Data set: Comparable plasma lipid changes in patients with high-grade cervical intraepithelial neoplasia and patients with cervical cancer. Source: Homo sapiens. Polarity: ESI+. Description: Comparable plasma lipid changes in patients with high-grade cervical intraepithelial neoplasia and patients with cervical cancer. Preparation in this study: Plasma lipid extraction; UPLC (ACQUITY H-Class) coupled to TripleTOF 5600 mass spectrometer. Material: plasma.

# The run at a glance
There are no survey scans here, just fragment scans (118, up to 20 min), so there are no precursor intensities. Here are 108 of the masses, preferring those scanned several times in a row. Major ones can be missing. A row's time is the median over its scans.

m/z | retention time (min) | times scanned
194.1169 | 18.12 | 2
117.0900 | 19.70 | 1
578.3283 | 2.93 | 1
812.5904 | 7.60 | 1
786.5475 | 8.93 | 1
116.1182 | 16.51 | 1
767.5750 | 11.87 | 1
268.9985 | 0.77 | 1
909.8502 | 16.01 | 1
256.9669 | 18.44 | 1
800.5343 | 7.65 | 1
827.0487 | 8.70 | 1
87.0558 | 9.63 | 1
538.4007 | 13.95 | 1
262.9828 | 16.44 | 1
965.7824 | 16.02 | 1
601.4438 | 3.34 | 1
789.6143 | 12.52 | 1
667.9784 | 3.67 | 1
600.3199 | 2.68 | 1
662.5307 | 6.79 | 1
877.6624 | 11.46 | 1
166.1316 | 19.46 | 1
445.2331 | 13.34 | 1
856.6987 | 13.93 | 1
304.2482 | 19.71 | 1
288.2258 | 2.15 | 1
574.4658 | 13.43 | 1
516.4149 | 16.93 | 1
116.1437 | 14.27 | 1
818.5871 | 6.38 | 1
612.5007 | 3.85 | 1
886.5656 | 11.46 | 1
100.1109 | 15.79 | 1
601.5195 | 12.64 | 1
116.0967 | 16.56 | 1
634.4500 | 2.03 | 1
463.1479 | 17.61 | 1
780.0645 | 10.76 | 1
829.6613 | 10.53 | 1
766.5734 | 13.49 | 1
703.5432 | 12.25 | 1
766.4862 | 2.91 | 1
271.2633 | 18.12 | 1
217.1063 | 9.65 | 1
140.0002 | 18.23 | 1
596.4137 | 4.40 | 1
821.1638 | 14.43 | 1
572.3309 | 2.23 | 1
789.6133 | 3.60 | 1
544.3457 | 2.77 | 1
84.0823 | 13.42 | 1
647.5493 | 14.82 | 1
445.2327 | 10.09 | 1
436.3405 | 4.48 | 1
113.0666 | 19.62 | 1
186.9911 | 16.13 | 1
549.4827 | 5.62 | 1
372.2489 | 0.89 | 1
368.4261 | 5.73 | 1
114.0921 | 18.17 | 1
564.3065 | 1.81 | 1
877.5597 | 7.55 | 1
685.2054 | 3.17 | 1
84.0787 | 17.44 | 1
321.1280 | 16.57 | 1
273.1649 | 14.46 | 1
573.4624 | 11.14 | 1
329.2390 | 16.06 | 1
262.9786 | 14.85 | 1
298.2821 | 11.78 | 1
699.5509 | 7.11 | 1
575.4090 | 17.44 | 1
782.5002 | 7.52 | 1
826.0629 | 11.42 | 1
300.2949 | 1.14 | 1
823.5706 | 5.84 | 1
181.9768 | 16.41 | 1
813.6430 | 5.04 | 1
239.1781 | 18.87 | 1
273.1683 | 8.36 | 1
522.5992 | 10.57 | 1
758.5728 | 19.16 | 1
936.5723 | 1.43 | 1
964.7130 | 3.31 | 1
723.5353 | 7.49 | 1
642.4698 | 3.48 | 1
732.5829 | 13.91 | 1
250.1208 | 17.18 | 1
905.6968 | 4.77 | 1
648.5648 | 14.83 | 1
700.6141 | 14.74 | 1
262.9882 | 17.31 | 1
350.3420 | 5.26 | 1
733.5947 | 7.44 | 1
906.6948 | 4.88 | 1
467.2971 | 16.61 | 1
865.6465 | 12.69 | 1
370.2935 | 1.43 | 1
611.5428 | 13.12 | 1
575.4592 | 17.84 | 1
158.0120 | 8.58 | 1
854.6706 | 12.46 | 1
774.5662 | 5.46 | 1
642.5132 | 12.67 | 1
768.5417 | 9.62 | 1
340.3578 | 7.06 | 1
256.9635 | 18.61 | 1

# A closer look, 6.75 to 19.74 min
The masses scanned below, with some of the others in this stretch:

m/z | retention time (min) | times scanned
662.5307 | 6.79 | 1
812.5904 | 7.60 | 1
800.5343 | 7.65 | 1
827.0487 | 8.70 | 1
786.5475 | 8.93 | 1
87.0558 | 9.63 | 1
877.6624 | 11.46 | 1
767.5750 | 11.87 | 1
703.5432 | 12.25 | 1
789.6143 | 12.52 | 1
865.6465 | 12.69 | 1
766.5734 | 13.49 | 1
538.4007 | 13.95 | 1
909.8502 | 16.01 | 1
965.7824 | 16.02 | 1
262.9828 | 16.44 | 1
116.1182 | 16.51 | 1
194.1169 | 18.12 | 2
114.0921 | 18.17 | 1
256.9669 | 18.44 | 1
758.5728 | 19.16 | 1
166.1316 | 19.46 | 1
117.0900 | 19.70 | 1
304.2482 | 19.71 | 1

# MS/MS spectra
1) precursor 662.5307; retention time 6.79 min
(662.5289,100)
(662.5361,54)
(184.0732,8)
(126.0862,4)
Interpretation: Likely the lipid SM 31:1;O2 (C36H73N2O6P, [M+H]+). The selected precursor is its M+1 isotope peak. Estimated probability 0.72.

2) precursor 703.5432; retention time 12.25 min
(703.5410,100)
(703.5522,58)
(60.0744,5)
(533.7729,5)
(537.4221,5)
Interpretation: Best ion formula, uncertain: C39H77NO7P+. The selected precursor is its M+1 isotope peak.

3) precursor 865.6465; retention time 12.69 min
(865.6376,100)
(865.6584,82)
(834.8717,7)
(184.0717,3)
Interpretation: Best ion formula, uncertain: C49H90N2O8P+. This scan alone may not settle the call.

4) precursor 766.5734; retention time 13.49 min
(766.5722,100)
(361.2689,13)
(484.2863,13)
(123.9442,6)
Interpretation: Best ion formula, uncertain: C44H81NO7P+. This scan alone may not settle the call. Estimated probability 0.74.
Annotated peaks: 484.2863 = C25H43NO6P+ | 766.5722 = precursor

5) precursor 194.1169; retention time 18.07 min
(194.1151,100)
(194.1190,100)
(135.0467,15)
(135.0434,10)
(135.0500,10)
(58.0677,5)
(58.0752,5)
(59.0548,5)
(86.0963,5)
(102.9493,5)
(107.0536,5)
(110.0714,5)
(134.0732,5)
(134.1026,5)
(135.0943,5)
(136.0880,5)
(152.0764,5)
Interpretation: Best ion formula, uncertain: C11H16NO2+. This scan alone may not settle the call.

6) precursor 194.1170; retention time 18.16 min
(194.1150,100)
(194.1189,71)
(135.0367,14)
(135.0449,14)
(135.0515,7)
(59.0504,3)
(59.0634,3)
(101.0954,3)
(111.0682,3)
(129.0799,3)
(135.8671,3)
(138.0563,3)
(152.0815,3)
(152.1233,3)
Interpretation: Best ion formula, uncertain: C11H16NO2+. This scan alone may not settle the call.

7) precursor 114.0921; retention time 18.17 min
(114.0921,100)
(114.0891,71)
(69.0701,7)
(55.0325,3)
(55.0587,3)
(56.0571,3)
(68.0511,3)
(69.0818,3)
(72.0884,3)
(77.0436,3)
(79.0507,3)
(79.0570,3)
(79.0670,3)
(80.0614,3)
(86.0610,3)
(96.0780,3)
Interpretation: C6H12NO+; most likely C6H11NO as [M+H]+. No structure assigned.

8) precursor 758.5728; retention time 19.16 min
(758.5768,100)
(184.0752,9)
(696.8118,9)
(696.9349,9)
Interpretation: C42H81NO8P+; most likely C42H80NO8P as [M+H]+. No structure assigned.

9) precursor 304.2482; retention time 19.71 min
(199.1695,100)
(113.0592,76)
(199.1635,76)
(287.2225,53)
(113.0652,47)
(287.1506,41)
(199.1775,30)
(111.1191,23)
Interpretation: Best ion formula, uncertain: C16H34NO4+.

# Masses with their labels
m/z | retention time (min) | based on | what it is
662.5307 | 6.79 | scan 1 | perhaps an isotope peak of C36H74N2O6P+
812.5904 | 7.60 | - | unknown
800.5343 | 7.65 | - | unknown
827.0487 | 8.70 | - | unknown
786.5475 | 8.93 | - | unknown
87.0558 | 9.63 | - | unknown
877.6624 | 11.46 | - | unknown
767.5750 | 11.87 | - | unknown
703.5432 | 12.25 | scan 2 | perhaps an isotope peak of C39H77NO7P+
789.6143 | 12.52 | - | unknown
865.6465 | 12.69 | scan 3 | tentatively C49H90N2O8P+
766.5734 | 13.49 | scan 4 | tentatively C44H81NO7P+
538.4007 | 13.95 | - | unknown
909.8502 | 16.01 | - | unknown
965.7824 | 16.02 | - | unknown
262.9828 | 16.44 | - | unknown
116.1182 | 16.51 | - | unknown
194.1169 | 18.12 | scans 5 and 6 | tentatively C11H16NO2+
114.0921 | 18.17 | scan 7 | probably C6H11NO [M+H]+
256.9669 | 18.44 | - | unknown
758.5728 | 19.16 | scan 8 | probably C42H80NO8P [M+H]+
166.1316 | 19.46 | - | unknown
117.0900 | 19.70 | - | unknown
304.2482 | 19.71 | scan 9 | tentatively C16H34NO4+